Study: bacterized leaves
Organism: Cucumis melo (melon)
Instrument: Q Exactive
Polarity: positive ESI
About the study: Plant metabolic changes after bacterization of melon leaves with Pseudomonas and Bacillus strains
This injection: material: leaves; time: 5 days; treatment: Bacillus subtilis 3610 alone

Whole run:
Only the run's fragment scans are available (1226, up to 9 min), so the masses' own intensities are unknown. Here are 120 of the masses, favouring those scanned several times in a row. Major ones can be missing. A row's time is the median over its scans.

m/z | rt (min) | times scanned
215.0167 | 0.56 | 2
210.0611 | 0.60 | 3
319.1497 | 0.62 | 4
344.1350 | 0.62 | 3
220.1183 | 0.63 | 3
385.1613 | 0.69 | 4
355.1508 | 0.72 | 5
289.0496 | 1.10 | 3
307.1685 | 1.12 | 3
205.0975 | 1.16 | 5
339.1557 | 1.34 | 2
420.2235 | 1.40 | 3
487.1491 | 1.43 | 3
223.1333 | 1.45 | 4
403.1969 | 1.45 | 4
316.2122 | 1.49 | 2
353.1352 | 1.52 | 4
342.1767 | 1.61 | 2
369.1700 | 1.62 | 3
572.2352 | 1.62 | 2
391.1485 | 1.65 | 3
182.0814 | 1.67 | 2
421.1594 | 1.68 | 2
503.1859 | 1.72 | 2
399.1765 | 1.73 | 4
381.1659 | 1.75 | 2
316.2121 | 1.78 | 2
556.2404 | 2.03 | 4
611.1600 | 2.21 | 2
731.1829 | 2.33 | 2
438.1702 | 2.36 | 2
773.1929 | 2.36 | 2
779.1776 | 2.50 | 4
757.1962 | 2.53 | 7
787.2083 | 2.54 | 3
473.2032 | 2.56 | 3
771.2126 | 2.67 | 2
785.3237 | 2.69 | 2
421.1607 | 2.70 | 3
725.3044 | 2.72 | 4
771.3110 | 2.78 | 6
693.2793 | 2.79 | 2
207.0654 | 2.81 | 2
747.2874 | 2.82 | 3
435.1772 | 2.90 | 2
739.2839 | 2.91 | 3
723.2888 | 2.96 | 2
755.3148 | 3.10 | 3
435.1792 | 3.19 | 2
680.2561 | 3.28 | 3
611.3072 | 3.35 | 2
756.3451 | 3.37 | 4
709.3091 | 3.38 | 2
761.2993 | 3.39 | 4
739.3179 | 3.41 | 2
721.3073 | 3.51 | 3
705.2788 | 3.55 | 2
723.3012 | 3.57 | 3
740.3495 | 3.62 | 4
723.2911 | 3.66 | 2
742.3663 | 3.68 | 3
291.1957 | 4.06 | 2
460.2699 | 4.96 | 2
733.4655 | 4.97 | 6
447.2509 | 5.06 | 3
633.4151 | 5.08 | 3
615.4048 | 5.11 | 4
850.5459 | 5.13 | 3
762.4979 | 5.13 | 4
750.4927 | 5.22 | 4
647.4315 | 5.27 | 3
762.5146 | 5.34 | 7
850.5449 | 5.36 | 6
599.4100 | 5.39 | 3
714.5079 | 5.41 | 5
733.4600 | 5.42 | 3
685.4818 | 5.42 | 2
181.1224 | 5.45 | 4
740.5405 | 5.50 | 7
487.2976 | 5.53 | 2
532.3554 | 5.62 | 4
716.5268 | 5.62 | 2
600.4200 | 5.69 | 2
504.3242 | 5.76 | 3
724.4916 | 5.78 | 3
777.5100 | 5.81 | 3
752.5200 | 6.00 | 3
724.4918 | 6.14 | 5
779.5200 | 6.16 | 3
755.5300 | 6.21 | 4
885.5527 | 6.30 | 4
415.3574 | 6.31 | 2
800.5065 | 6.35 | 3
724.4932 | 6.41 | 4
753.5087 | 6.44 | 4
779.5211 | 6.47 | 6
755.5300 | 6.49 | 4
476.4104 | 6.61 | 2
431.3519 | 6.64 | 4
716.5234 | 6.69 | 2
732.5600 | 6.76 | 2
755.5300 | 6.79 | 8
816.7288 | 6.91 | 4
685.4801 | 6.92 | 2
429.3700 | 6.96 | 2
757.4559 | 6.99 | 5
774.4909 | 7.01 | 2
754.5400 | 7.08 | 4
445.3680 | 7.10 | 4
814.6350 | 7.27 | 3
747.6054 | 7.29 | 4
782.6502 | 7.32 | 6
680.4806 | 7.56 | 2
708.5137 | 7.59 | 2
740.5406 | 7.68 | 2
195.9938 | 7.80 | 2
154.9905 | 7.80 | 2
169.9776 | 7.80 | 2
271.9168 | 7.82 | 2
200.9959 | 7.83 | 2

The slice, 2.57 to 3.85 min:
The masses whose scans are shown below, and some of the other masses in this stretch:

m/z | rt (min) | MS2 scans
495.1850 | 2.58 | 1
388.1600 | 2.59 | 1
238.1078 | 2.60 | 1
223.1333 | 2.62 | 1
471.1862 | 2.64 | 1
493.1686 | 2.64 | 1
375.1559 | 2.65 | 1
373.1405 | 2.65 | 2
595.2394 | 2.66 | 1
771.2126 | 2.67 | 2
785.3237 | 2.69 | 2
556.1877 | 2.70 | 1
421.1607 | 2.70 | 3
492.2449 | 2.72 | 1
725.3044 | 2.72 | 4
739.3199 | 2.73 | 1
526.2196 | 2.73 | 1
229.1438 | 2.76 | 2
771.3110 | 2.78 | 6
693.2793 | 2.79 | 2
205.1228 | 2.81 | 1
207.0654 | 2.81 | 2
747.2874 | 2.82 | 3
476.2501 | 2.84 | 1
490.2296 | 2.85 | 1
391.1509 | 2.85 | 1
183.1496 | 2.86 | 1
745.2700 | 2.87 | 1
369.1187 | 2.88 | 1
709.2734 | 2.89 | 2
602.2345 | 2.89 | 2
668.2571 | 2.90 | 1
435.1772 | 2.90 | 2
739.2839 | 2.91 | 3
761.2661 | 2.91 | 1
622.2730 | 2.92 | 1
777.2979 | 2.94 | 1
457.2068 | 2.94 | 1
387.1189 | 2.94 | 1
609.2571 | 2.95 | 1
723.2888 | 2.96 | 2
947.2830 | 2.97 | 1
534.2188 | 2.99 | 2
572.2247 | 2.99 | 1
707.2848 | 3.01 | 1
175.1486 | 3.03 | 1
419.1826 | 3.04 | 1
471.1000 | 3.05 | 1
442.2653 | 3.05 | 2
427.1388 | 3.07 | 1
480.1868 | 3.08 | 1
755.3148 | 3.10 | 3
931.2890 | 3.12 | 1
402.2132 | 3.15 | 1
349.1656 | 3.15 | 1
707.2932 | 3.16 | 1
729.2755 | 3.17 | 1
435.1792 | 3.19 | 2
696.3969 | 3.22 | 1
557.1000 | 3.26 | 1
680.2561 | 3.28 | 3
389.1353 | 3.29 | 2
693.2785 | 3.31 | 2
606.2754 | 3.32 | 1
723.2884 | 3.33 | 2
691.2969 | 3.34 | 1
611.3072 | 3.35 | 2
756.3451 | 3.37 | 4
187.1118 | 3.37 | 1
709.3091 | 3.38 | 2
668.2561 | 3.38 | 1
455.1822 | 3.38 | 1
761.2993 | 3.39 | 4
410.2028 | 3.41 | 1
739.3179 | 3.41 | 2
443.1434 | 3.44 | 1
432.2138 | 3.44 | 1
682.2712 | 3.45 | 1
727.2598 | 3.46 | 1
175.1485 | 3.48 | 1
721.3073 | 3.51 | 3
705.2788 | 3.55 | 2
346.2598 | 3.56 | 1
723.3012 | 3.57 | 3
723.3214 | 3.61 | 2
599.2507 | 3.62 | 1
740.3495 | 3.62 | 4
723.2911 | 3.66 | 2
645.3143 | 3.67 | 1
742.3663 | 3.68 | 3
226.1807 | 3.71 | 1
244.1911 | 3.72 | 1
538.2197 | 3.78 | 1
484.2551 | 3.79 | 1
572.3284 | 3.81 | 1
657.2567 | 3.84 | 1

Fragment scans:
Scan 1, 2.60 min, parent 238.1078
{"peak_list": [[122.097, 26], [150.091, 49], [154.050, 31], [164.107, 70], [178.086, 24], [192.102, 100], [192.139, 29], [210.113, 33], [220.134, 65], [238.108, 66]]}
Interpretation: Ion C12H16NO4+, likely [M+H]+ of C12H15NO4; structure open.
Peaks: m/z 122.097 C8H12N+ | m/z 150.091 C9H12NO+ (loss of C3H4O3) | m/z 154.050 C7H8NO3+ (loss of C5H8O) | m/z 164.107 C10H14NO+ (loss of C2H2O3) | m/z 178.086 C10H12NO2+ (loss of C2H4O2) | m/z 192.102 C11H14NO2+ (loss of CH2O2) | m/z 210.113 C11H16NO3+ (loss of CO) | m/z 238.108 C12H16NO4+ (precursor)

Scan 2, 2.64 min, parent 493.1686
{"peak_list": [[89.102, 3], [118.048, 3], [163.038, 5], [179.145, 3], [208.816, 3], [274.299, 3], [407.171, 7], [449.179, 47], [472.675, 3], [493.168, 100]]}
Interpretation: Ion formula C22H30NaO11+; adduct and structure open. A better scan would help confirm this.
Peaks: m/z 163.038 C7H8NaO3+ | m/z 407.171 C21H27O8+ (loss of CH3NaO3) | m/z 449.179 C21H30NaO9+ (loss of CO2) | m/z 493.168 C22H30NaO11+ (precursor)

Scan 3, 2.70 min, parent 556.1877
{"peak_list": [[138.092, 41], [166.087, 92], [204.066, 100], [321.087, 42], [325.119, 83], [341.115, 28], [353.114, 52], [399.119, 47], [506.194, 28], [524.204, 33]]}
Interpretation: Ranked ion formulas (unconfirmed): C34H26N3O5+, score 0.10. Low-mass fragments fit 138.092 C8H12NO+.

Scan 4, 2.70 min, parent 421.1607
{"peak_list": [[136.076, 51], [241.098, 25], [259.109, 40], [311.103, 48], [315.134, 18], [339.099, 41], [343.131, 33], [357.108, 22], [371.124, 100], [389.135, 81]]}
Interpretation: Ion C20H25N2O8+, likely [M+H]+ of C20H24N2O8; structure open. A better scan would help confirm this.
Peaks: m/z 136.076 C8H10NO+ | m/z 241.098 C14H13N2O2+ | m/z 259.109 C14H15N2O3+ | m/z 311.103 C17H15N2O4+ | m/z 315.134 C17H19N2O4+ | m/z 339.099 C18H15N2O5+ | m/z 343.131 C18H19N2O5+ (loss of C2H6O3) | m/z 357.108 C18H17N2O6+ | m/z 371.124 C19H19N2O6+ | m/z 389.135 C19H21N2O7+ (loss of CH4O)

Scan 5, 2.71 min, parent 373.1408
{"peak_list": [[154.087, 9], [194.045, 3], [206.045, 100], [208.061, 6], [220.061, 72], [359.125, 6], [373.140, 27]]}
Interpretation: Tentative composition C19H21N2O6+.
Peaks: m/z 154.087 C8H12NO2+ | m/z 206.045 C10H8NO4+ | m/z 208.061 C10H10NO4+ | m/z 220.061 C11H10NO4+ | m/z 359.125 C18H19N2O6+ (loss of CH2) | m/z 373.140 C19H21N2O6+ (precursor)

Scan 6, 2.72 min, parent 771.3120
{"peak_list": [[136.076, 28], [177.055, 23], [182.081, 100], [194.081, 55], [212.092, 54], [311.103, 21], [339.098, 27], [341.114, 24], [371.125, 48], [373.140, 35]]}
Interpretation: Low-mass fragments fit 136.076 C8H10NO+. Possible markers: 136.076 (tyrosine immonium).

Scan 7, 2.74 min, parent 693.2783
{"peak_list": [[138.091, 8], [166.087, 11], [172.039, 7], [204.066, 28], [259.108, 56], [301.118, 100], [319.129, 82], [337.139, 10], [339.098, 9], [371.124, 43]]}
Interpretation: Tentative composition C35H41N4O11+.
Peaks: m/z 138.091 C8H12NO+ | m/z 166.087 C9H12NO2+ | m/z 172.039 C10H6NO2+ | m/z 204.066 C11H10NO3+ | m/z 259.108 C14H15N2O3+ | m/z 301.118 C16H17N2O4+ | m/z 319.129 C16H19N2O5+ | m/z 337.139 C16H21N2O6+ | m/z 339.098 C18H15N2O5+ | m/z 371.124 C19H19N2O6+

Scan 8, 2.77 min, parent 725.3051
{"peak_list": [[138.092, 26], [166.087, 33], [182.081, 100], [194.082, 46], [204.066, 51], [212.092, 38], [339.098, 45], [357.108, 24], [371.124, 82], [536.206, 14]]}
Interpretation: Low-mass fragments fit 138.092 C8H12NO+.

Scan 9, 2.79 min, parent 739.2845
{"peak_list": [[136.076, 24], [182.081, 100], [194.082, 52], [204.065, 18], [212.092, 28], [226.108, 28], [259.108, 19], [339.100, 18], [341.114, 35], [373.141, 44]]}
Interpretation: Low-mass fragments fit 136.076 C8H10NO+. Possible markers: 136.076 (tyrosine immonium).

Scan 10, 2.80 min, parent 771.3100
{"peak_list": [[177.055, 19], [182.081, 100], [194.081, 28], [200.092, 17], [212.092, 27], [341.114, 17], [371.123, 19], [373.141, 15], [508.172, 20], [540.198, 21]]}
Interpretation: Not annotated.

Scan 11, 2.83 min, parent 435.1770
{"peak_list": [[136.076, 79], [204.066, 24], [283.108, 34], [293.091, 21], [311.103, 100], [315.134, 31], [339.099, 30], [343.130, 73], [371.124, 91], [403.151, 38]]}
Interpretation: Ion C21H27N2O8+, likely [M+H]+ of C21H26N2O8; structure open.
Peaks: m/z 136.076 C8H10NO+ | m/z 204.066 C11H10NO3+ | m/z 283.108 C16H15N2O3+ | m/z 315.134 C17H19N2O4+ | m/z 339.099 C18H15N2O5+ | m/z 343.130 C18H19N2O5+ (loss of C3H8O3) | m/z 371.124 C19H19N2O6+ | m/z 403.151 C20H23N2O7+ (loss of CH4O)

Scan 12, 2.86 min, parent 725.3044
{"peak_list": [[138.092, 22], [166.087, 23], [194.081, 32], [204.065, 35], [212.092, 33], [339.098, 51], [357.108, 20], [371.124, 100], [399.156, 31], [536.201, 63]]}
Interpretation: Low-mass fragments fit 166.087 C9H12NO2+, 138.092 C8H12NO+.

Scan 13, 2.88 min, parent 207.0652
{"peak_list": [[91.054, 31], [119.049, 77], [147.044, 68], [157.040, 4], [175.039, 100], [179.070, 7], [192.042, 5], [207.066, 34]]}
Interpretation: Ion formula C11H11O4+; adduct and structure open.
Peaks: m/z 91.054 C7H7+ | m/z 119.049 C8H7O+ (loss of C3H4O3) | m/z 147.044 C9H7O2+ (loss of C2H4O2) | m/z 175.039 C10H7O3+ (loss of CH4O) | m/z 179.070 C10H11O3+ (loss of CO) | m/z 207.066 C11H11O4+ (precursor)

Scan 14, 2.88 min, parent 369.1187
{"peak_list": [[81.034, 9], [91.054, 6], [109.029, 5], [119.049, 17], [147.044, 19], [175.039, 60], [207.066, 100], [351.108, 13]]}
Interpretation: Ion formula C17H21O9+; adduct and structure open.
Peaks: m/z 81.034 C5H5O+ | m/z 91.054 C7H7+ | m/z 109.029 C6H5O2+ | m/z 119.049 C8H7O+ | m/z 147.044 C9H7O2+ | m/z 175.039 C10H7O3+ | m/z 207.066 C11H11O4+ | m/z 351.108 C17H19O8+ (loss of H2O)

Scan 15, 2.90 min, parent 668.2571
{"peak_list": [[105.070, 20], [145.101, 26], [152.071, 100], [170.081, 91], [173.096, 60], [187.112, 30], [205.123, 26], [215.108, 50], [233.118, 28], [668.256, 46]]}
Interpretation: Ranked ion formulas (unconfirmed): C31H42NO15+, score 0.49. Low-mass fragments fit 170.081 C8H12NO3+, 152.071 C8H10NO2+, 145.101 C11H13+, 105.070 C8H9+.

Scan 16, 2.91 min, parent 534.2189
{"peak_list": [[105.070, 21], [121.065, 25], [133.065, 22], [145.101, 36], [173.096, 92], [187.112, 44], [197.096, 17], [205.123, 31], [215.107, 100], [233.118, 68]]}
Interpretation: Ion C23H36NO13+, likely [M+NH4]+ of C23H32O13; structure open.
Peaks: m/z 105.070 C8H9+ | m/z 121.065 C8H9O+ | m/z 133.065 C9H9O+ | m/z 145.101 C11H13+ | m/z 173.096 C12H13O+ | m/z 187.112 C13H15O+ | m/z 197.096 C14H13O+ | m/z 205.123 C13H17O2+ | m/z 215.107 C14H15O2+ | m/z 233.118 C14H17O3+

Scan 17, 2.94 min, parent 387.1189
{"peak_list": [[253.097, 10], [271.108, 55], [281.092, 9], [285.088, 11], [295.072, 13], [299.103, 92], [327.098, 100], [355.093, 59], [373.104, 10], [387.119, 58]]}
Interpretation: Ranked ion formulas (unconfirmed): C19H19N2O7+, score 0.77. Top candidate: [M+H]+ of C19H18N2O7. Under C19H19N2O7+: peaks explained: 373.104 C18H17N2O7+, 355.093 C18H15N2O6+, 327.098 C17H15N2O5+, 299.103 C16H15N2O4+, 295.072 C16H11N2O4+, 285.088 C15H13N2O4+, 281.092 C16H13N2O3+, 271.108 C15H15N2O3+, 253.097 C15H13N2O2+. Precursor loses CH4O to 355.093, C2H4O2 to 327.098.

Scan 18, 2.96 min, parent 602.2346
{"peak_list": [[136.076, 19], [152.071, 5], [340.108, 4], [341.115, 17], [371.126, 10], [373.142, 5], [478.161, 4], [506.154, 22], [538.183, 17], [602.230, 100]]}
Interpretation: Low-mass fragments fit 152.071 C8H10NO2+, 136.076 C8H10NO+. Possible markers: 136.076 (tyrosine immonium).

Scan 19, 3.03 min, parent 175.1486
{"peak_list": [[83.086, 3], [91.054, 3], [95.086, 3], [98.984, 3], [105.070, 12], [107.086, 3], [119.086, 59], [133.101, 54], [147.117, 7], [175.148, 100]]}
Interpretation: Ion formula C13H19+; adduct and structure open.
Peaks: m/z 83.086 C6H11+ (loss of C7H8) | m/z 91.054 C7H7+ (loss of C6H12) | m/z 95.086 C7H11+ (loss of C6H8) | m/z 105.070 C8H9+ (loss of C5H10) | m/z 107.086 C8H11+ (loss of C5H8) | m/z 119.086 C9H11+ (loss of C4H8) | m/z 133.101 C10H13+ (loss of C3H6) | m/z 147.117 C11H15+ (loss of C2H4) | m/z 175.148 C13H19+ (precursor)

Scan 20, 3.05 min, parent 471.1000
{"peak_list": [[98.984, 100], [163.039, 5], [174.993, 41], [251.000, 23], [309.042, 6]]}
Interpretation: Not annotated.

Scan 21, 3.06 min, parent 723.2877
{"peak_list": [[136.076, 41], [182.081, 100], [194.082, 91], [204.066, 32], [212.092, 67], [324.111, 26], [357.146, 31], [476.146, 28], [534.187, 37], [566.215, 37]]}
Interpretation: Low-mass fragments fit 136.076 C8H10NO+. Possible markers: 136.076 (tyrosine immonium).

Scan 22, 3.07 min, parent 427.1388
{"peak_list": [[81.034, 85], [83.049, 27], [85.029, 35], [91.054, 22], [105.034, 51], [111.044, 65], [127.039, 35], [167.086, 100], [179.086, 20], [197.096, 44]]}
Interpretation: Tentative composition C23H23O8+.
Peaks: m/z 81.034 C5H5O+ | m/z 83.049 C5H7O+ | m/z 85.029 C4H5O2+ | m/z 91.054 C7H7+ | m/z 105.034 C7H5O+ | m/z 111.044 C6H7O2+ | m/z 127.039 C6H7O3+ | m/z 167.086 C13H11+ | m/z 179.086 C14H11+ | m/z 197.096 C14H13O+

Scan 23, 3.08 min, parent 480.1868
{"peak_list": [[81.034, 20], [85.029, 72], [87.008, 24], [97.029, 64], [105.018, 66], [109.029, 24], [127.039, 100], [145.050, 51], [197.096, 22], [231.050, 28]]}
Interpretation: Ion C23H30NO10+, likely [M+NH4]+ of C23H26O10; structure open.
Peaks: m/z 81.034 C5H5O+ | m/z 85.029 C4H5O2+ | m/z 87.008 C3H3O3+ | m/z 97.029 C5H5O2+ | m/z 105.018 C3H5O4+ | m/z 109.029 C6H5O2+ | m/z 127.039 C6H7O3+ | m/z 145.050 C6H9O4+ | m/z 197.096 C14H13O+ | m/z 231.050 C9H11O7+
Ranked candidates for C23H26O10 [M+NH4]+: O=C(O)CC(=O)OCC1OC(OC(c2ccccc2)C(O)c2ccccc2)C(O)C(O)C1O (in silico), p=0.16 | other, p=0.84

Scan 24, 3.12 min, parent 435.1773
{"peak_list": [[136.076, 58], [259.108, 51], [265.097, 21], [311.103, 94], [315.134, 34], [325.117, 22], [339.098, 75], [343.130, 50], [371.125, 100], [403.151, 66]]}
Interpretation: Ion C21H27N2O8+, likely [M+H]+ of C21H26N2O8; structure open.
Peaks: m/z 136.076 C8H10NO+ | m/z 259.108 C14H15N2O3+ | m/z 315.134 C17H19N2O4+ | m/z 325.117 C18H17N2O4+ | m/z 339.098 C18H15N2O5+ | m/z 343.130 C18H19N2O5+ (loss of C3H8O3) | m/z 371.125 C19H19N2O6+ | m/z 403.151 C20H23N2O7+ (loss of CH4O)

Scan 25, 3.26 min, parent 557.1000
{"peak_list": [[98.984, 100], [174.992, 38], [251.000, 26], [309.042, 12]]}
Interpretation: Ranked ion formulas (unconfirmed): C16H27N2NaO16P+, score 0.12.

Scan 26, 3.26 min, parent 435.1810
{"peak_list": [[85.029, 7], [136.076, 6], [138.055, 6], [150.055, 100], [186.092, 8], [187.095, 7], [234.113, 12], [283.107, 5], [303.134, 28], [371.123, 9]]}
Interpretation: Low-mass fragments fit 138.055 C7H8NO2+, 136.076 C8H10NO+, 85.029 C4H5O2+.

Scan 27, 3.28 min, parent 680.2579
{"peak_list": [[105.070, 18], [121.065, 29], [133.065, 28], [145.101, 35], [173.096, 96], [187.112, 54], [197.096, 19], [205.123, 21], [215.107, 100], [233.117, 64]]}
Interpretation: Ranked ion formulas (unconfirmed): C32H42NO15+, score 0.28. Low-mass fragments fit 145.101 C11H13+, 121.065 C8H9O+, 105.070 C8H9+.

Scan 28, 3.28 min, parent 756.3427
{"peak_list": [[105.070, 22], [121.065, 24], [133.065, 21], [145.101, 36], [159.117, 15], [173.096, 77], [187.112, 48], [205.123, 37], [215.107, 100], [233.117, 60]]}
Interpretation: Tentative composition C36H54NO16+.
Peaks: m/z 105.070 C8H9+ | m/z 121.065 C8H9O+ | m/z 133.065 C9H9O+ | m/z 145.101 C11H13+ | m/z 159.117 C12H15+ | m/z 173.096 C12H13O+ | m/z 187.112 C13H15O+ | m/z 205.123 C13H17O2+ | m/z 215.107 C14H15O2+ | m/z 233.117 C14H17O3+

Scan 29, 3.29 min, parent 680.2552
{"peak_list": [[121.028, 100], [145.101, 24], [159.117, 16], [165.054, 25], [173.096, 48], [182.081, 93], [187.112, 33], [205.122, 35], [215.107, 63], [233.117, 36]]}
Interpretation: Ranked ion formulas (unconfirmed): C32H42NO15+, score 0.72. Top candidate: [M+NH4]+ of C32H38O15. Under C32H42NO15+: assigned product ions: 233.117 C14H17O3+, 215.107 C14H15O2+, 205.122 C13H17O2+, 187.112 C13H15O+, 182.081 C9H12NO3+, 173.096 C12H13O+, 165.054 C9H9O3+, 159.117 C12H15+, 145.101 C11H13+, 121.028 C7H5O2+.

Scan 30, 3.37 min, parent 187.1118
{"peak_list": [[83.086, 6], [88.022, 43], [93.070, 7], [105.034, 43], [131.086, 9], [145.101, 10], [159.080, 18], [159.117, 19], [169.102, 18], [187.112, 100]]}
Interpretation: Tentative composition C13H15O+.
Peaks: m/z 83.086 C6H11+ | m/z 93.070 C7H9+ (loss of C6H6O) | m/z 105.034 C7H5O+ (loss of C6H10) | m/z 131.086 C10H11+ (loss of C3H4O) | m/z 145.101 C11H13+ (loss of C2H2O) | m/z 159.080 C11H11O+ (loss of C2H4) | m/z 159.117 C12H15+ (loss of CO) | m/z 169.102 C13H13+ (loss of H2O) | m/z 187.112 C13H15O+ (precursor)

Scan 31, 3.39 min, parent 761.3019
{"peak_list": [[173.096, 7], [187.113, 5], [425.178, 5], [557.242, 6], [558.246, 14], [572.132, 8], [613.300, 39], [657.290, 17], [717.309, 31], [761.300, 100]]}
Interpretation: Ion C36H50NaO16+, likely [M+Na]+ of C36H50O16; structure open.
Peaks: m/z 173.096 C12H13O+ | m/z 187.113 C13H15O+ | m/z 425.178 C19H30NaO9+ | m/z 557.242 C21H42NaO15+ | m/z 717.309 C35H50NaO14+ (loss of CO2) | m/z 761.300 C36H50NaO16+ (precursor)

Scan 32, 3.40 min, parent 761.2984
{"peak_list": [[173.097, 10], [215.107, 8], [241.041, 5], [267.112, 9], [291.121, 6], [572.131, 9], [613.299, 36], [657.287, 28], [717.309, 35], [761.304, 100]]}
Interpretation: Ion C36H50NaO16+, likely [M+Na]+ of C36H50O16; structure open. A better scan would help confirm this.
Peaks: m/z 173.097 C12H13O+ | m/z 215.107 C14H15O2+ | m/z 291.121 C14H20NaO5+ | m/z 657.287 C33H46NaO12+ | m/z 717.309 C35H50NaO14+ (loss of CO2) | m/z 761.304 C36H50NaO16+ (precursor)

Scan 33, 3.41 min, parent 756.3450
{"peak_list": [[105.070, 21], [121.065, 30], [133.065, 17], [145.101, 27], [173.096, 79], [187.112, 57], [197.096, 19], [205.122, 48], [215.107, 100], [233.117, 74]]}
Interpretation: Appears at about the same time as scan 31, and together they fit one molecule, C36H50O16, as [M+Na]+ there and [M+NH4]+ here. That would make the ion C36H54NO16+.
Peaks: m/z 105.070 C8H9+ | m/z 121.065 C8H9O+ | m/z 133.065 C9H9O+ | m/z 145.101 C11H13+ | m/z 173.096 C12H13O+ | m/z 187.112 C13H15O+ | m/z 197.096 C14H13O+ | m/z 205.122 C13H17O2+ | m/z 215.107 C14H15O2+ | m/z 233.117 C14H17O3+

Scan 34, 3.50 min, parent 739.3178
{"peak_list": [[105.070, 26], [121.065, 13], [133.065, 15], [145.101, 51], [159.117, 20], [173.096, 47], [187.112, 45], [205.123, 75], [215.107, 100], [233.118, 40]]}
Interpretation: Appears at about the same time as scan 31, and the two masses fit one molecule, C36H50O16, as [M+Na]+ there and [M+H]+ here. That would make the ion C36H51O16+.
Peaks: m/z 105.070 C8H9+ | m/z 121.065 C8H9O+ | m/z 133.065 C9H9O+ | m/z 145.101 C11H13+ | m/z 159.117 C12H15+ | m/z 173.096 C12H13O+ | m/z 187.112 C13H15O+ | m/z 205.123 C13H17O2+ | m/z 215.107 C14H15O2+ | m/z 233.118 C14H17O3+

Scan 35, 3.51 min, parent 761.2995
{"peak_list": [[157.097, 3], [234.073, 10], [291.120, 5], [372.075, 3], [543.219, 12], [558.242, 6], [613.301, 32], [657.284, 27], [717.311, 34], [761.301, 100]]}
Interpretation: Ion C36H50NaO16+, likely [M+Na]+ of C36H50O16; structure open.
Peaks: m/z 291.120 C14H20NaO5+ | m/z 543.219 C27H36NaO10+ | m/z 558.242 C28H39NaO10+• | m/z 717.311 C35H50NaO14+ (loss of CO2) | m/z 761.301 C36H50NaO16+ (precursor)

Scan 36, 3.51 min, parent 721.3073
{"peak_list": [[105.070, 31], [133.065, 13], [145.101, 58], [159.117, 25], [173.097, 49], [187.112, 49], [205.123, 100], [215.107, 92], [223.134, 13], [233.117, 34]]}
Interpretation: Ranked ion formulas (unconfirmed): C36H49O15+, score 0.72. Top candidate: [M+H]+ of C36H48O15. Under C36H49O15+: assigned product ions: 233.117 C14H17O3+, 223.134 C13H19O3+, 215.107 C14H15O2+, 205.123 C13H17O2+, 187.112 C13H15O+, 173.097 C12H13O+, 159.117 C12H15+, 145.101 C11H13+, 133.065 C9H9O+, 105.070 C8H9+.

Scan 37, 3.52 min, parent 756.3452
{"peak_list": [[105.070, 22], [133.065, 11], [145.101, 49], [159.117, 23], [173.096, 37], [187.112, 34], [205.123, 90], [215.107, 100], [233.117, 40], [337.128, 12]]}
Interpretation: Comes out with scan 31, and the two masses fit one molecule, C36H50O16, as [M+Na]+ there and [M+NH4]+ here. The ion is then C36H54NO16+.
Peaks: m/z 105.070 C8H9+ | m/z 133.065 C9H9O+ | m/z 145.101 C11H13+ | m/z 159.117 C12H15+ | m/z 173.096 C12H13O+ | m/z 187.112 C13H15O+ | m/z 205.123 C13H17O2+ | m/z 215.107 C14H15O2+ | m/z 233.117 C14H17O3+ | m/z 337.128 C17H21O7+

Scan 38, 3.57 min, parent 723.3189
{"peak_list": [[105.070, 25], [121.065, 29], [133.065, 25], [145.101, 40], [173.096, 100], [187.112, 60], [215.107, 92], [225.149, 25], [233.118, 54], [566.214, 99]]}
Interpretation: Low-mass fragments fit 145.101 C11H13+, 121.065 C8H9O+, 105.070 C8H9+.

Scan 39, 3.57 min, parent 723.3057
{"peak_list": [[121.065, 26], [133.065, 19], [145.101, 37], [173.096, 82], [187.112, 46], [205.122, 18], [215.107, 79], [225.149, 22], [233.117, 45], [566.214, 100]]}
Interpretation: Low-mass fragments fit 145.101 C11H13+, 121.065 C8H9O+.

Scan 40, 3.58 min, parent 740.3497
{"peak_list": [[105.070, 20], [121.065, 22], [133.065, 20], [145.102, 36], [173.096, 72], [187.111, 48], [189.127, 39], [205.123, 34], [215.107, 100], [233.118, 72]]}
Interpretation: Tentative composition C36H54NO15+.
Peaks: m/z 105.070 C8H9+ | m/z 121.065 C8H9O+ | m/z 133.065 C9H9O+ | m/z 145.102 C11H13+ | m/z 173.096 C12H13O+ | m/z 187.111 C13H15O+ | m/z 189.127 C13H17O+ | m/z 205.123 C13H17O2+ | m/z 215.107 C14H15O2+ | m/z 233.118 C14H17O3+

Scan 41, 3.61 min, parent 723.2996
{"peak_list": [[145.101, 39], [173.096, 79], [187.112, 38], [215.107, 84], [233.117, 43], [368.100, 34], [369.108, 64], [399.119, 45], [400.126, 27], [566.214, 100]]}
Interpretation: Ranked ion formulas (unconfirmed): C34H47N2O15+, score 0.11. Low-mass fragments fit 145.101 C11H13+.

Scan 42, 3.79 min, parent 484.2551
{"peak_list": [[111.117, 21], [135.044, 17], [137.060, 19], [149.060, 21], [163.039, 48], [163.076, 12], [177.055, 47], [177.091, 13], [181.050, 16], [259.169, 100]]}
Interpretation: Ion C24H38NO9+, likely [M+NH4]+ of C24H34O9; structure open.
Peaks: m/z 111.117 C8H15+ | m/z 135.044 C8H7O2+ | m/z 137.060 C8H9O2+ | m/z 149.060 C9H9O2+ | m/z 163.039 C9H7O3+ | m/z 163.076 C10H11O2+ | m/z 177.055 C10H9O3+ | m/z 177.091 C11H13O2+ | m/z 181.050 C9H9O4+ | m/z 259.169 C17H23O2+

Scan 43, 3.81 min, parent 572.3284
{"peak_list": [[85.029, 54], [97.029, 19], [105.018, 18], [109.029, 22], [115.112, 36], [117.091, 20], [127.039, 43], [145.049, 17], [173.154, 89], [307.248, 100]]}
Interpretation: Ion C25H50NO13+, likely [M+NH4]+ of C25H46O13; structure open.
Peaks: m/z 85.029 C4H5O2+ | m/z 97.029 C5H5O2+ | m/z 105.018 C3H5O4+ | m/z 109.029 C6H5O2+ | m/z 115.112 C7H15O+ | m/z 117.091 C6H13O2+ | m/z 127.039 C6H7O3+ | m/z 145.049 C6H9O4+ | m/z 173.154 C10H21O2+ | m/z 307.248 C16H35O5+

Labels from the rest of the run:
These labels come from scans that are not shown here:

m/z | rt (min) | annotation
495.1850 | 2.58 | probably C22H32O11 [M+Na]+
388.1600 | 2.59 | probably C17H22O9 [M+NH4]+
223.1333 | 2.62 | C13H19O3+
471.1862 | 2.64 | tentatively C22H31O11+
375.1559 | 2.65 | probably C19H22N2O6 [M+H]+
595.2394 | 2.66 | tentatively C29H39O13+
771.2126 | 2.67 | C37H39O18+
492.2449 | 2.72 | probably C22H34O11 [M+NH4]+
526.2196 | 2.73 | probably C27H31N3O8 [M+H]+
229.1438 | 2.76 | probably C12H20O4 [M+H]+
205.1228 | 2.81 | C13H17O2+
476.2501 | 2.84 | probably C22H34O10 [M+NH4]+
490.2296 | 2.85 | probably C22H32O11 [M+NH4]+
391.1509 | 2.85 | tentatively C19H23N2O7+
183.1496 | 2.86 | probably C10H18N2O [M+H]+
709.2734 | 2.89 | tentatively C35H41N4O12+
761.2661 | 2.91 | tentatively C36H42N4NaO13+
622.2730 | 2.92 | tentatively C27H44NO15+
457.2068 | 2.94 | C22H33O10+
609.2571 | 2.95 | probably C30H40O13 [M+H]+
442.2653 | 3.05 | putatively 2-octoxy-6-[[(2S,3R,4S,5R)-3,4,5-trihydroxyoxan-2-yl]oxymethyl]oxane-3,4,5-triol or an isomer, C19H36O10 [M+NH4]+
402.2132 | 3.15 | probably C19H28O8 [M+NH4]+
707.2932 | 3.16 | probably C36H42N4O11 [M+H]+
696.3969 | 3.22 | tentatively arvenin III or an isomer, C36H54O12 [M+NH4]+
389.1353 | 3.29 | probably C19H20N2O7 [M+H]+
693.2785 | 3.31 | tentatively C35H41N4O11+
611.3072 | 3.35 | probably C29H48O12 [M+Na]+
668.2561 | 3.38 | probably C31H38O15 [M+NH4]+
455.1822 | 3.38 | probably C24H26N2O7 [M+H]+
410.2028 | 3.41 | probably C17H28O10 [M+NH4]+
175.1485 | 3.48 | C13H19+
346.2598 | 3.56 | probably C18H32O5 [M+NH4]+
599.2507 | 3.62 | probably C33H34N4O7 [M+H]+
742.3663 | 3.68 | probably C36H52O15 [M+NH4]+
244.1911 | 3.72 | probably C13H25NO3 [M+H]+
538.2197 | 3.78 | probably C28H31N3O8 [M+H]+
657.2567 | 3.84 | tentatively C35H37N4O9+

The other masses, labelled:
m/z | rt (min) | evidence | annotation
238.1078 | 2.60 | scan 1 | probably C12H15NO4 [M+H]+
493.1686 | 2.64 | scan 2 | probably C22H30NaO11+
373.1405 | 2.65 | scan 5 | tentatively C19H21N2O6+
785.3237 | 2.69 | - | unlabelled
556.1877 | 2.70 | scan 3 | unlabelled
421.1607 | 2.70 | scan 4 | probably C20H24N2O8 [M+H]+
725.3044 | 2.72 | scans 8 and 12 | unlabelled
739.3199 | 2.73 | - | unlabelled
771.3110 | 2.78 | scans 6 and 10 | unlabelled
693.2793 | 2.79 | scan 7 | tentatively C35H41N4O11+
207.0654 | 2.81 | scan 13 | C11H11O4+
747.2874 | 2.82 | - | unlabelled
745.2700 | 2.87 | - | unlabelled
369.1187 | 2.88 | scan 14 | C17H21O9+
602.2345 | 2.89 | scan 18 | unlabelled
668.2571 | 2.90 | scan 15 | unlabelled
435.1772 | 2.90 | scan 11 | probably C21H26N2O8 [M+H]+
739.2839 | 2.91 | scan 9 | unlabelled
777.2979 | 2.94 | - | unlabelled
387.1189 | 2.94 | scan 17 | unlabelled
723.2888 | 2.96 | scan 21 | unlabelled
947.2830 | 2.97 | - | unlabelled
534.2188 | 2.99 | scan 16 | probably C23H32O13 [M+NH4]+
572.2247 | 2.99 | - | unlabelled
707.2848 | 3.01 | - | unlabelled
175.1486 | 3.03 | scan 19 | C13H19+
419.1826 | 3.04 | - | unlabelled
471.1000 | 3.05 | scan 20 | unlabelled
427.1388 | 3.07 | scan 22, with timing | probably [M+H-2H2O]+ of the molecule that gives 480.1868 (C23H26O10)
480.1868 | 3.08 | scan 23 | probably C23H26O10 [M+NH4]+
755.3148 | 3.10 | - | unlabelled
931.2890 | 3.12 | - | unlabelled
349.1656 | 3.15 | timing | probably [M+H-2H2O]+ of the molecule that gives 402.2132 (C19H28O8)
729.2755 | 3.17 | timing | probably [M+Na]+ of the molecule that gives 707.2932 (C36H42N4O11)
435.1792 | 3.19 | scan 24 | probably C21H26N2O8 [M+H]+
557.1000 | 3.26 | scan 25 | unlabelled
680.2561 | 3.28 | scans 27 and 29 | unlabelled
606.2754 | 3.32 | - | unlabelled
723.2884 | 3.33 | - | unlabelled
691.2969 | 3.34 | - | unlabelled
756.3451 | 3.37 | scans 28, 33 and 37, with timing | probably [M+NH4]+ of the molecule that gives 761.2993 (C36H50O16)
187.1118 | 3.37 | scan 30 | tentatively C13H15O+
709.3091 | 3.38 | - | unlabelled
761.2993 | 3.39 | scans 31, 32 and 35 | probably C36H50O16 [M+Na]+
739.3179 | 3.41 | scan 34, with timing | probably [M+H]+ of the molecule that gives 761.2993 (C36H50O16)
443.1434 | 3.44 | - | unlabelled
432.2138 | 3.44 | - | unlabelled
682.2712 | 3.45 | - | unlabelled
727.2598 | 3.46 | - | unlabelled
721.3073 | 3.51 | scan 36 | unlabelled
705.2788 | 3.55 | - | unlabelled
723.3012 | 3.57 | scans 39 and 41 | unlabelled
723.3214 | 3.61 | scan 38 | unlabelled
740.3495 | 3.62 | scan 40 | tentatively C36H54NO15+
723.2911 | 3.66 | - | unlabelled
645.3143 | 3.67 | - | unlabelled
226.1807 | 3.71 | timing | probably [M+H-H2O]+ of the molecule that gives 244.1911 (C13H25NO3)
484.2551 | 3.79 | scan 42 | probably C24H34O9 [M+NH4]+
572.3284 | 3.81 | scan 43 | probably C25H46O13 [M+NH4]+

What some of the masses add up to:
- At 3.08 min, 2 masses probably come from one molecule, C23H26O10: 480.1868 [M+NH4]+ and 427.1388 [M+H-2H2O]+.
- At 3.15 min, 2 masses probably come from one molecule, C19H28O8: 402.2132 [M+NH4]+ and 349.1656 [M+H-2H2O]+.
- At 3.16 min, 2 masses probably come from one molecule, C36H42N4O11: 707.2932 [M+H]+ and 729.2755 [M+Na]+.
- At 3.39 min, 3 masses probably come from one molecule, C36H50O16: 761.2993 [M+Na]+, 739.3179 [M+H]+ and 756.3451 [M+NH4]+.
- At 3.72 min, 2 masses probably come from one molecule, C13H25NO3: 244.1911 [M+H]+ and 226.1807 [M+H-H2O]+.